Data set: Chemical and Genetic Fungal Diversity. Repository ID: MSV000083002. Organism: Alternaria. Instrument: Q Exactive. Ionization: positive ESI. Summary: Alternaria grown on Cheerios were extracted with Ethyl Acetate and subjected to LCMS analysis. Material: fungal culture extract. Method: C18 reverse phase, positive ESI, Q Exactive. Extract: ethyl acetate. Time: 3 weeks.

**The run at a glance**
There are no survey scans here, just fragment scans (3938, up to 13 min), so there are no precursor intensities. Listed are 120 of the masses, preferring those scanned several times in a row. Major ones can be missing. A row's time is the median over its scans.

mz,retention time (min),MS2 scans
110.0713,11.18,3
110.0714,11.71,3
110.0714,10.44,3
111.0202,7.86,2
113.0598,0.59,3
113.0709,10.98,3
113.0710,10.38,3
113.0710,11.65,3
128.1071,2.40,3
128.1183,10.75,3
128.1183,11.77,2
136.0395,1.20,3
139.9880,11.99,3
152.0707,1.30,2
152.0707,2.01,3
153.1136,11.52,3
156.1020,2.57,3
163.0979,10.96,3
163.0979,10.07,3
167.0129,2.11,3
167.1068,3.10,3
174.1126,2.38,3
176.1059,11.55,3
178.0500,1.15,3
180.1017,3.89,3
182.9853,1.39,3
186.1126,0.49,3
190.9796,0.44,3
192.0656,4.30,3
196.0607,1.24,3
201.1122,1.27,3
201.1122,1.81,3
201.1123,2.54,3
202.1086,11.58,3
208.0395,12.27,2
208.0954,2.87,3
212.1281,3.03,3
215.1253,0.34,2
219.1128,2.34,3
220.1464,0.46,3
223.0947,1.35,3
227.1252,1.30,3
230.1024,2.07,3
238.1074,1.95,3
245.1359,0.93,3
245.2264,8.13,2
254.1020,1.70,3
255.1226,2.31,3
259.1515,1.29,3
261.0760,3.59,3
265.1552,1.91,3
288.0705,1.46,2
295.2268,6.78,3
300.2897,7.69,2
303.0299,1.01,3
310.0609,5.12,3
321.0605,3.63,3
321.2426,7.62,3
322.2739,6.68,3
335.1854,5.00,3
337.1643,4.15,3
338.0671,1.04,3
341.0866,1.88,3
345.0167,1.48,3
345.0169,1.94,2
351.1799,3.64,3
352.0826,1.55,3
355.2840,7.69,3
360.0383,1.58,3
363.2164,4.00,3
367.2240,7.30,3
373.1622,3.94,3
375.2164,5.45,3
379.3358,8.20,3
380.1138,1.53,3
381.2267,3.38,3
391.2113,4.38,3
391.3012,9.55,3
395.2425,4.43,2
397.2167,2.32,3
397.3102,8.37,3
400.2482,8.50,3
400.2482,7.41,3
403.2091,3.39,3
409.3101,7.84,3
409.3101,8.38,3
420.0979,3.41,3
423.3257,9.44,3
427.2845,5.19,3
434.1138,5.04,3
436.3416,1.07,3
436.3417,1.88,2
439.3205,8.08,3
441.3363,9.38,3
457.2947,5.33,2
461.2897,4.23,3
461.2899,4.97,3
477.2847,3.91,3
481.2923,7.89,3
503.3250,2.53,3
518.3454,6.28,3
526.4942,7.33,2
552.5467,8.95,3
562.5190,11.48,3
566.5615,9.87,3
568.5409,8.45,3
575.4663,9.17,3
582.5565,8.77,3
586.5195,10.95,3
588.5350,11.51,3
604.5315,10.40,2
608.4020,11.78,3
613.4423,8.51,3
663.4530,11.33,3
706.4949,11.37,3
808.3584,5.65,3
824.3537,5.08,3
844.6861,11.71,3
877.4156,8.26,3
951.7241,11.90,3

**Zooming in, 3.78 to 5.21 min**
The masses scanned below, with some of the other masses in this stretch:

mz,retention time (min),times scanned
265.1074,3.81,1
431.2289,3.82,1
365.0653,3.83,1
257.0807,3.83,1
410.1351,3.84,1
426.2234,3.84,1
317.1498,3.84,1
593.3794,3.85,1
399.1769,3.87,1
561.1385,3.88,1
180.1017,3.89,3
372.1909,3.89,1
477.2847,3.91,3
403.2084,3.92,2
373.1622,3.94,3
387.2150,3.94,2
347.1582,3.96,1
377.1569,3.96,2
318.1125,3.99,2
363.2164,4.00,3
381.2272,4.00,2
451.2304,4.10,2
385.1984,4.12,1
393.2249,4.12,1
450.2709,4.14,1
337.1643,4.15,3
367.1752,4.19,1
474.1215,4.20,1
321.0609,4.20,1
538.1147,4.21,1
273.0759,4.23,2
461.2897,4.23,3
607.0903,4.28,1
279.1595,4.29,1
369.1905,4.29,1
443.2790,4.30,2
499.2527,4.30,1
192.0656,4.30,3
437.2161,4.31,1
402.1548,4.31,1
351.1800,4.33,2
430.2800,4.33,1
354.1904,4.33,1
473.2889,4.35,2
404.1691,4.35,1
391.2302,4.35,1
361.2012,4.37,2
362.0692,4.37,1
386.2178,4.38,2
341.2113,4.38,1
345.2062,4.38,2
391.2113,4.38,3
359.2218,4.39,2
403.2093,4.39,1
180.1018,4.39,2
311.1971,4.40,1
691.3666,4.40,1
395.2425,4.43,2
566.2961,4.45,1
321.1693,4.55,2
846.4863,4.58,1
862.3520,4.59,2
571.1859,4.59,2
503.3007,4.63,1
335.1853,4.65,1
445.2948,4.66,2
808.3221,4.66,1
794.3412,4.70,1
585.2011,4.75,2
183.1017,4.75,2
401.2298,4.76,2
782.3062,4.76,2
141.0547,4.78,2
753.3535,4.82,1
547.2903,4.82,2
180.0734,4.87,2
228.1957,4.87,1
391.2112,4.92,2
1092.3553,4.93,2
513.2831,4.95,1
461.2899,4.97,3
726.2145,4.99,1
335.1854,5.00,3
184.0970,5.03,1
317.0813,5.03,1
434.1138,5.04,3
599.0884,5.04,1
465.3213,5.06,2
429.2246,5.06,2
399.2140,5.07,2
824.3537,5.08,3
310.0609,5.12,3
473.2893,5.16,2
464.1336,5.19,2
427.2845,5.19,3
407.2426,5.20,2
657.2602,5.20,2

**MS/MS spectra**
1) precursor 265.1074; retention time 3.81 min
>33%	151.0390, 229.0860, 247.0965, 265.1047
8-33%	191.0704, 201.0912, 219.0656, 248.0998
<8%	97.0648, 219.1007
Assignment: Ion C14H17O5+, likely [M+H]+ of C14H16O5; structure open.
Candidates for C14H16O5 [M+H]+, with the chance of each:
- CC(=CCc1cc(C(=O)O)ccc1O)CCC(=O)O (in silico) 11%
- none of these 89%
Assigned peaks:
- 265.1047 precursor
- 247.0965 C14H15O4+ loss of H2O
- 229.0860 C14H13O3+ loss of 2 H2O
- 219.1007 C13H15O3+ loss of CH2O2
- 219.0656 C12H11O4+ loss of C2H6O
- 201.0912 C13H13O2+ loss of CH2O2 + H2O
- 191.0704 C11H11O3+ loss of C3H6O2
- 151.0390 C8H7O3+
- 97.0648 C6H9O+

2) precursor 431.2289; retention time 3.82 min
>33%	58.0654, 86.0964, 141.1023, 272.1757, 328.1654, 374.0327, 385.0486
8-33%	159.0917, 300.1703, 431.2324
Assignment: Ion C22H31N4O5+, likely [M+H]+ of C22H30N4O5; structure open. Likely class: Carboxylic acids and derivatives.
Candidates for C22H30N4O5 [M+H]+, with the chance of each:
- CC(C)CC1NC(=O)C(C)N(C)C(=O)CNC(=O)C(=Cc2ccc(O)cc2)N(C)C1=O (in silico) 13%
- none of these 87%
Assigned peaks:
- 431.2324 precursor
- 328.1654 C18H22N3O3+
- 300.1703 C17H22N3O2+
- 272.1757 C16H22N3O+
- 159.0917 C10H11N2+
- 141.1023 C7H13N2O+
- 86.0964 C5H12N+
- 58.0654 C3H8N+

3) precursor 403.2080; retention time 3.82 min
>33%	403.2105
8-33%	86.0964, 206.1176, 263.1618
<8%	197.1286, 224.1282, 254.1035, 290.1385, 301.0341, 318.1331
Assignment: Small ions: 86.0964 C5H12N+.

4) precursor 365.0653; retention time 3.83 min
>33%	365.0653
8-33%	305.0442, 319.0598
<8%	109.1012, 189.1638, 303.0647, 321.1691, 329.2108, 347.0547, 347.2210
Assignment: Ion C20H13O7+, likely [M+H]+ of C20H12O7; structure open.
Assigned peaks:
- 365.0653 precursor
- 347.0547 C20H11O6+ loss of H2O
- 319.0598 C19H11O5+ loss of CH2O2
- 303.0647 C19H11O4+ loss of CH2O3

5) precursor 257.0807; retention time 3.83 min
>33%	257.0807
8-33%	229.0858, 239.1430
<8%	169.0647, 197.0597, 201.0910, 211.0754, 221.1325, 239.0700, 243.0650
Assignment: Composition C15H13O4+; not identified further.
Candidates, with the chance of each:
- Altenuene, COc1cc(O)c2c(c1)C1=CC(O)C(O)CC1(C)OC2=O as [M+H-2H2O]+ 7%
- ephemeranthoquinone, COC1=CC(=O)C2=C(CCc3cc(O)ccc32)C1=O as [M+H]+ 5%
- none of these 88%
Assigned peaks:
- 257.0807 precursor
- 243.0650 C14H11O4+ loss of CH2
- 239.0700 C15H11O3+ loss of H2O
- 229.0858 C14H13O3+ loss of CO
- 211.0754 C14H11O2+ loss of CH2O2
- 201.0910 C13H13O2+ loss of C2O2
- 197.0597 C13H9O2+ loss of C2H4O2
- 169.0647 C12H9O+ loss of C3H4O3

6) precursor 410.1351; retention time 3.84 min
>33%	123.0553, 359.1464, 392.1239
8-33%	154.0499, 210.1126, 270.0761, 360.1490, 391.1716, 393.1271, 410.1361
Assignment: Losses from the precursor: H2O to 392.1239. Small ions: 154.0499 C7H8NO3+, 123.0553 C6H7N2O+.

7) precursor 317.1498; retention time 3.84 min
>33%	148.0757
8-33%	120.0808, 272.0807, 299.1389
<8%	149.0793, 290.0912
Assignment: Tentative composition C17H21N2O4+.
Assigned peaks:
- 299.1389 C17H19N2O3+ loss of H2O
- 148.0757 C9H10NO+
- 120.0808 C8H10N+

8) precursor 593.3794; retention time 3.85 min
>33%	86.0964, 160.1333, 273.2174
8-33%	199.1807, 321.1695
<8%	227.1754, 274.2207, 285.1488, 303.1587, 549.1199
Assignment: Tentative formulas, best first: C32H53N2O8+ 0.65. Under C32H53N2O8+: fragment formulas: 321.1695 C18H25O5+, 303.1587 C18H23O4+, 285.1488 C18H21O3+, 273.2174 C14H29N2O3+, 227.1754 C12H23N2O2+, 199.1807 C11H23N2O+, 160.1333 C8H18NO2+, 86.0964 C5H12N+.

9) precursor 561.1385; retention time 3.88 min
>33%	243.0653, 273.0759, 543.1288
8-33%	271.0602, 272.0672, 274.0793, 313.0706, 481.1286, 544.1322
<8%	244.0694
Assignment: Composition C30H25O11+; not identified further.
Assigned peaks:
- 543.1288 C30H23O10+ loss of H2O
- 481.1286 C29H21O7+ loss of CH4O4
- 313.0706 C17H13O6+
- 273.0759 C15H13O5+
- 272.0672 C15H12O5+•
- 271.0602 C15H11O5+
- 243.0653 C14H11O4+

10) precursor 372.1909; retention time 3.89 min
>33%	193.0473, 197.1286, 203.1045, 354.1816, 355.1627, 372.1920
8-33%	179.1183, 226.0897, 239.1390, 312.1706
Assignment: Losses from the precursor: H2O to 354.1816, C2H4O2 to 312.1706.

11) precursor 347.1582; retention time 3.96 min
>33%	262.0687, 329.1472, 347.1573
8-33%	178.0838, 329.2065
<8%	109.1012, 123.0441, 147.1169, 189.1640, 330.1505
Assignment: Composition C16H24N2NaO5+; not identified further. This ion alone may not settle the call.
Assigned peaks:
- 347.1573 precursor
- 329.1472 C16H22N2NaO4+ loss of H2O
- 262.0687 C11H13NNaO5+ loss of C5H11N
- 189.1640 C14H21+
- 178.0838 C8H13NNaO2+
- 147.1169 C11H15+
- 123.0441 C7H7O2+
- 109.1012 C8H13+

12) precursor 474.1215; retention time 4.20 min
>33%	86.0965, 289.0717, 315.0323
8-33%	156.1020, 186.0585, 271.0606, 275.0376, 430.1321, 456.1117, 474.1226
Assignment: Precursor ion composition C23H24NO8S+; no structure assigned.
Assigned peaks:
- 474.1226 precursor
- 456.1117 C23H22NO7S+ loss of H2O
- 430.1321 C22H24NO6S+ loss of CO2
- 315.0323 C16H11O5S+
- 289.0717 C15H13O6+
- 275.0376 C14H11O4S+
- 271.0606 C15H11O5+
- 186.0585 C8H12NO2S+
- 156.1020 C8H14NO2+
- 86.0965 C5H12N+

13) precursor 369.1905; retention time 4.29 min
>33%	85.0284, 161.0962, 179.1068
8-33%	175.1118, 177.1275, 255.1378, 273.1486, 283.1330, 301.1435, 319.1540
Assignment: Composition C19H29O7+; not identified further. This ion alone may not settle the call.
Assigned peaks:
- 319.1540 C18H23O5+
- 301.1435 C18H21O4+
- 283.1330 C18H19O3+
- 273.1486 C17H21O3+
- 255.1378 C17H19O2+
- 179.1068 C11H15O2+
- 177.1275 C12H17O+
- 175.1118 C12H15O+
- 161.0962 C11H13O+
- 85.0284 C4H5O2+

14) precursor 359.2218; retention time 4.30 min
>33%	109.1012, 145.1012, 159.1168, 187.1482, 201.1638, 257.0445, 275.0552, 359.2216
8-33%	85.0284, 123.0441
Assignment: Small ions: 159.1168 C12H15+, 145.1012 C11H13+, 123.0441 C7H7O2+, 109.1012 C8H13+, 85.0284 C4H5O2+.

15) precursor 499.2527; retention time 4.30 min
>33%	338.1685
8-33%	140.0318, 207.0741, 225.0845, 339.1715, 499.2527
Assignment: Tentative composition C24H36N4NaO6+.
Assigned peaks:
- 499.2527 precursor
- 338.1685 C14H25N3NaO5+
- 225.0845 C8H14N2NaO4+
- 207.0741 C8H12N2NaO3+
- 140.0318 C4H7NNaO3+

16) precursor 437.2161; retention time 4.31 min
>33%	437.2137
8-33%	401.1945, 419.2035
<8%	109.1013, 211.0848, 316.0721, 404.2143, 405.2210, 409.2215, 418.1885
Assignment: Tentative composition C22H30N4NaO4+. A better scan would help confirm this.
Assigned peaks:
- 437.2137 precursor
- 409.2215 C21H30N4NaO3+ loss of CO
- 211.0848 C11H12N2NaO+
- 109.1013 C8H13+

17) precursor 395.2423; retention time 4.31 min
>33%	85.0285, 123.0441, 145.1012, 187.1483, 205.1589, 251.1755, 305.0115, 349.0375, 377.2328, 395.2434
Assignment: Ion C22H35O6+, likely [M+H]+ of C22H34O6; structure open. A better scan would help confirm this.
Assigned peaks:
- 395.2434 precursor
- 377.2328 C22H33O5+ loss of H2O
- 205.1589 C14H21O+
- 187.1483 C14H19+
- 145.1012 C11H13+
- 123.0441 C7H7O2+
- 85.0285 C4H5O2+

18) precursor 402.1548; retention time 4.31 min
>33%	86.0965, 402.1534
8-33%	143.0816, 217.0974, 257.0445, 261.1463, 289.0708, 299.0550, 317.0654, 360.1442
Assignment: Tentative composition C21H24NO7+.
Assigned peaks:
- 402.1534 precursor
- 360.1442 C19H22NO6+ loss of C2H2O
- 317.0654 C16H13O7+ loss of C5H11N
- 299.0550 C16H11O6+
- 289.0708 C15H13O6+
- 257.0445 C14H9O5+
- 86.0965 C5H12N+

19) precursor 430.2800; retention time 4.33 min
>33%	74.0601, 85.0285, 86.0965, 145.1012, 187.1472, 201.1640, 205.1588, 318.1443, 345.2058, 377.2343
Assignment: Tentative composition C22H40NO7+.
Assigned peaks:
- 345.2058 C21H29O4+
- 205.1588 C14H21O+
- 201.1640 C15H21+
- 187.1472 C14H19+
- 145.1012 C11H13+
- 85.0285 C4H5O2+

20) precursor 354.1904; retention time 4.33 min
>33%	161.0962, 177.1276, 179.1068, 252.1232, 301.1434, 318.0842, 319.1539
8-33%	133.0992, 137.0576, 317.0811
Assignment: Composition C18H28NO6+; not identified further. A better scan would help confirm this.
Assigned peaks:
- 319.1539 C18H23O5+ loss of H2O + NH3
- 301.1434 C18H21O4+ loss of 2 H2O + NH3
- 252.1232 C13H18NO4+
- 179.1068 C11H15O2+
- 177.1276 C12H17O+
- 161.0962 C11H13O+

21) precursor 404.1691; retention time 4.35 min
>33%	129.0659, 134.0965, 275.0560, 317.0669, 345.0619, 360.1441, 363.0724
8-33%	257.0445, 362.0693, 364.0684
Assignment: Tentative composition C21H26NO7+. A better scan would help confirm this.

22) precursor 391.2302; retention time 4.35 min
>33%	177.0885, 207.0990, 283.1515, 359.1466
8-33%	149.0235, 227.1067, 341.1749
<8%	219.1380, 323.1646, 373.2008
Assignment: Likely Hexa(methoxymethyl)melamine, COCN(COC)c1nc(N(COC)COC)nc(N(COC)COC)n1 or a close isomer (C15H30N6O6, [M+H]+). Likely class: Organonitrogen compounds.
Candidates for C15H30N6O6 [M+H]+, with the chance of each:
- Hexa(methoxymethyl)melamine, COCN(COC)c1nc(N(COC)COC)nc(N(COC)COC)n1 43%
- none of these 57%
Assigned peaks:
- 207.0990 C8H11N6O+
- 177.0885 C7H9N6+
- 149.0235 C8H5O3+

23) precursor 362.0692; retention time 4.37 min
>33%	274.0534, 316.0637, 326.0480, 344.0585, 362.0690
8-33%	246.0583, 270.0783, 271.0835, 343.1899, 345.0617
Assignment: Probably not a sample metabolite as such: iron adduct ion, FeC16H20NO5+.

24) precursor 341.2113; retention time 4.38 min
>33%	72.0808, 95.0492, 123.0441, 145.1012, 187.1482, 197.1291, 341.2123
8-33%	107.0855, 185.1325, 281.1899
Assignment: Losses from the precursor: C2H4O2 to 281.1899. Small ions: 145.1012 C11H13+, 123.0441 C7H7O2+, 107.0855 C8H11+, 95.0492 C6H7O+, 72.0808 C4H10N+.

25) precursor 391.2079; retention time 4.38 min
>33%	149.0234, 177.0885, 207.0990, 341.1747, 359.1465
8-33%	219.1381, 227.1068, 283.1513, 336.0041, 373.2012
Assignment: Probably not a sample metabolite as such: calcium adduct ion, CaC16H35N2O6+.

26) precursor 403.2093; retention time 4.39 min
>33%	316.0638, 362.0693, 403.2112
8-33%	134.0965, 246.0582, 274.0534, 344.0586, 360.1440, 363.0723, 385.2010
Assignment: Probably not a sample metabolite as such: iron adduct ion, FeC15H38N3O4Na+.

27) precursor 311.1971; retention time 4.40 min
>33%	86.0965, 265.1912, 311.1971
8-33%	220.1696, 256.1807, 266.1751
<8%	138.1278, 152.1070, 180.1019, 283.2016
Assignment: Tentative composition C16H27N2O4+. A better scan would help confirm this.
Assigned peaks:
- 311.1971 precursor
- 283.2016 C15H27N2O3+ loss of CO
- 266.1751 C15H24NO3+ loss of CH3NO
- 265.1912 C15H25N2O2+ loss of CH2O2
- 220.1696 C14H22NO+ loss of C2H5NO3
- 180.1019 C10H14NO2+
- 152.1070 C9H14NO+
- 138.1278 C9H16N+
- 86.0965 C5H12N+

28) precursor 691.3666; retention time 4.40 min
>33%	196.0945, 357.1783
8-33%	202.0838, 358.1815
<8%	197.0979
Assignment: Tentative composition C36H52N4NaO8+. Likely class: Carboxylic acids and derivatives.
Assigned peaks:
- 202.0838 C10H13NNaO2+
- 196.0945 C8H15NNaO3+

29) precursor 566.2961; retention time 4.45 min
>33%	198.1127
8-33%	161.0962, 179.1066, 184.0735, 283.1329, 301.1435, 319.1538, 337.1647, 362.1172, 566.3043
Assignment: No annotation.

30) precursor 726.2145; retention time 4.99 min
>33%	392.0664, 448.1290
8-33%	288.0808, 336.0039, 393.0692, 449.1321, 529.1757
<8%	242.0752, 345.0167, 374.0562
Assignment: Tentative formulas, best first: C34H36N3O15+ 0.28.

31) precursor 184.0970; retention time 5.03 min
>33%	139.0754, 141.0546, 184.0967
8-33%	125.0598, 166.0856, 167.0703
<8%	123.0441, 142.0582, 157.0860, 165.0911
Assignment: Ion C9H14NO3+, likely [M+H]+ of C9H13NO3; structure open.
Candidates for C9H13NO3 [M+H]+, with the chance of each:
- 3-Aipta, CC(=O)C1=C(O)C(C(C)C)NC1=O 19%
- none of these 81%
Assigned peaks:
- 184.0967 precursor
- 167.0703 C9H11O3+ loss of NH3
- 166.0856 C9H12NO2+ loss of H2O
- 157.0860 C8H13O3+ loss of HCN
- 141.0546 C7H9O3+ loss of C2H5N
- 139.0754 C8H11O2+ loss of CH3NO
- 125.0598 C7H9O2+ loss of C2H5NO
- 123.0441 C7H7O2+ loss of C2H7NO

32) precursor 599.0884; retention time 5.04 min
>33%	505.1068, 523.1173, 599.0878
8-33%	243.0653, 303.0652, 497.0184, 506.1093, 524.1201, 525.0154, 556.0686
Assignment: Level 4: C24H18FN10O4P | [M+K]+.
Assigned peaks:
- 599.0878 precursor
- 505.1068 C23H17FN7O4P+•

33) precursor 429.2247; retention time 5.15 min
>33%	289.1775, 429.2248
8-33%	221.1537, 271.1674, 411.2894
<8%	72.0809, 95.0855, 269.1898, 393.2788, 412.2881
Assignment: Ion C23H34NaO6+, likely [M+Na]+ of C23H34O6; structure open.
Assigned peaks:
- 429.2248 precursor
- 289.1775 C16H26NaO3+
- 271.1674 C16H24NaO2+
- 269.1898 C19H25O+
- 221.1537 C14H21O2+
- 95.0855 C7H11+

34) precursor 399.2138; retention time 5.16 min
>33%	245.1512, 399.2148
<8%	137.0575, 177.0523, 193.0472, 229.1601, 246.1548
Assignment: Ion C22H32NaO5+, likely [M+Na]+ of C22H32O5; structure open. Likely class: Prenol lipids.
Assigned peaks:
- 399.2148 precursor
- 245.1512 C14H22NaO2+
- 177.0523 C8H10NaO3+
- 137.0575 C6H10NaO2+

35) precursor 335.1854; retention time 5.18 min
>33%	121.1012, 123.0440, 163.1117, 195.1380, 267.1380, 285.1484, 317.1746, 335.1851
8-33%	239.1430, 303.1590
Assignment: Composition C19H27O5+; not identified further.
Assigned peaks:
- 335.1851 precursor
- 317.1746 C19H25O4+ loss of H2O
- 303.1590 C18H23O4+ loss of CH4O
- 285.1484 C18H21O3+
- 267.1380 C18H19O2+
- 239.1430 C17H19O+
- 195.1380 C12H19O2+
- 163.1117 C11H15O+
- 123.0440 C7H7O2+

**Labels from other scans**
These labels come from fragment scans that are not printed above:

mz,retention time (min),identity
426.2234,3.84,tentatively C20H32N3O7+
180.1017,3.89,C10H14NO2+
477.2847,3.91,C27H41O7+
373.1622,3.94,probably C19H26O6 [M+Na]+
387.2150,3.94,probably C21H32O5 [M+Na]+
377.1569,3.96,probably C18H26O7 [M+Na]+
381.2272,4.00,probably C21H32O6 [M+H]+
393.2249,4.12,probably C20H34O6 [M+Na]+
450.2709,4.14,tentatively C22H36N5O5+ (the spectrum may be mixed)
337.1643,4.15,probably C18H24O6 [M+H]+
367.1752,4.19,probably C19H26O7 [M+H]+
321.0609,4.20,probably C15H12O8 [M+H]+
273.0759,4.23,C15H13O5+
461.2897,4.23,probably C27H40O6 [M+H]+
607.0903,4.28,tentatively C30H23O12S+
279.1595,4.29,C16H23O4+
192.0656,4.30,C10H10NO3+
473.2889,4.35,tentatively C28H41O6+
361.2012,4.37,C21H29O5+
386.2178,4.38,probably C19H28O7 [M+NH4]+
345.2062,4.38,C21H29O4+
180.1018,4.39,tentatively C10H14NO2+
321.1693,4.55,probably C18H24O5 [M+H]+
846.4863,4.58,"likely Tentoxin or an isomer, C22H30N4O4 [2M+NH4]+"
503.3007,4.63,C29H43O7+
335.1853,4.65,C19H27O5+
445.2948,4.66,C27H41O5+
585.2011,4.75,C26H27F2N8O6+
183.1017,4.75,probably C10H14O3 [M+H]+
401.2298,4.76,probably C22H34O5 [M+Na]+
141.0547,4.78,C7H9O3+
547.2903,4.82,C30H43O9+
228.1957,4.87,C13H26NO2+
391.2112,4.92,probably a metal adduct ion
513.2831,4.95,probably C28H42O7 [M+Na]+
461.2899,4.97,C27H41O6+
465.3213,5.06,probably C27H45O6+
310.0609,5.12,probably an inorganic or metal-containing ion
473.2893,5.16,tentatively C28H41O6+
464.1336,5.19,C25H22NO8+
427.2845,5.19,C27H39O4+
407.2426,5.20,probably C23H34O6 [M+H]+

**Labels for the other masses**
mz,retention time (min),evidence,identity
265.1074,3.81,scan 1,probably C14H16O5 [M+H]+
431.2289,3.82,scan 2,probably C22H30N4O5 [M+H]+
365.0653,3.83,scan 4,probably C20H12O7 [M+H]+
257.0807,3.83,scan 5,C15H13O4+
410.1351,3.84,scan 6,no label
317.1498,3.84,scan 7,tentatively C17H21N2O4+
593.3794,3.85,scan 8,no label
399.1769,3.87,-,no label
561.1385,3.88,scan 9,C30H25O11+
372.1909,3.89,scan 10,no label
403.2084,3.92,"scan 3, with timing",probably [M+Na]+ of the molecule that gives 381.2272 (C21H32O6)
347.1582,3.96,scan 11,probably C16H24N2NaO5+
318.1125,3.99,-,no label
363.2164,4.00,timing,probably [M+H-H2O]+ of the molecule that gives 381.2272 (C21H32O6)
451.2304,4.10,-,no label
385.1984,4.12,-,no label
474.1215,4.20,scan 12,C23H24NO8S+
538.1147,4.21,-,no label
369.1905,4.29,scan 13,probably C19H29O7+
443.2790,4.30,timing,probably [M+H-H2O]+ of the molecule that gives 461.2897 (C27H40O6)
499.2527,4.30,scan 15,tentatively C24H36N4NaO6+
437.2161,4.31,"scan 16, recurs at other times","tentatively C22H30N4NaO4+ (perhaps background, or a peak's tail)"
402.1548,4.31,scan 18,tentatively C21H24NO7+
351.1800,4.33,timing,probably [M+H-H2O]+ of the molecule that gives 386.2178 (C19H28O7)
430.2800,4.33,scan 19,tentatively C22H40NO7+
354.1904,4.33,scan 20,probably C18H28NO6+
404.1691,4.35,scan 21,tentatively C21H26NO7+
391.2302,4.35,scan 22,"likely Hexa(methoxymethyl)melamine or an isomer, C15H30N6O6 [M+H]+, usually a lab contaminant"
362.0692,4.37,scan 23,probably an iron adduct ion
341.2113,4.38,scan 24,no label
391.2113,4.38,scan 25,probably a calcium adduct ion
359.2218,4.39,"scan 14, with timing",probably [M+H-2H2O]+ of the molecule that gives 395.2425 (C22H34O6)
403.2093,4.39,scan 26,probably an iron adduct ion
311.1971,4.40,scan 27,tentatively C16H27N2O4+
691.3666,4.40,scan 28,tentatively C36H52N4NaO8+
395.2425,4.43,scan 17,probably C22H34O6 [M+H]+
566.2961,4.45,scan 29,no label
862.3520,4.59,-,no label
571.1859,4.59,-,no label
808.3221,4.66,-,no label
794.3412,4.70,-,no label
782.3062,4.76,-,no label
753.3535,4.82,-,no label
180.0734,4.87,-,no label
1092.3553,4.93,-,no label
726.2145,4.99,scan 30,no label
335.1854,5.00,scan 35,C19H27O5+
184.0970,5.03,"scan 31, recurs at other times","probably C9H13NO3 [M+H]+ (perhaps background, or a peak's tail)"
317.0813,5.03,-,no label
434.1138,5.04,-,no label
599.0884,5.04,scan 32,probably C24H18FN10O4P [M+K]+
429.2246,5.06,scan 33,probably C23H34O6 [M+Na]+
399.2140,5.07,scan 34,probably C22H32O5 [M+Na]+
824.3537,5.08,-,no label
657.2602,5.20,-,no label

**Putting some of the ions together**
- At 4.00 min, 3 masses probably come from one molecule, C21H32O6: 381.2272 [M+H]+, 403.2084 [M+Na]+ and 363.2164 [M+H-H2O]+.
- At 4.23 min, 2 masses probably come from one molecule, C27H40O6: 461.2897 [M+H]+ and 443.2790 [M+H-H2O]+.
- At 4.38 min, 2 masses probably come from one molecule, C19H28O7: 386.2178 [M+NH4]+ and 351.1800 [M+H-H2O]+.
- At 4.43 min, 2 masses probably come from one molecule, C22H34O6: 395.2425 [M+H]+ and 359.2218 [M+H-2H2O]+.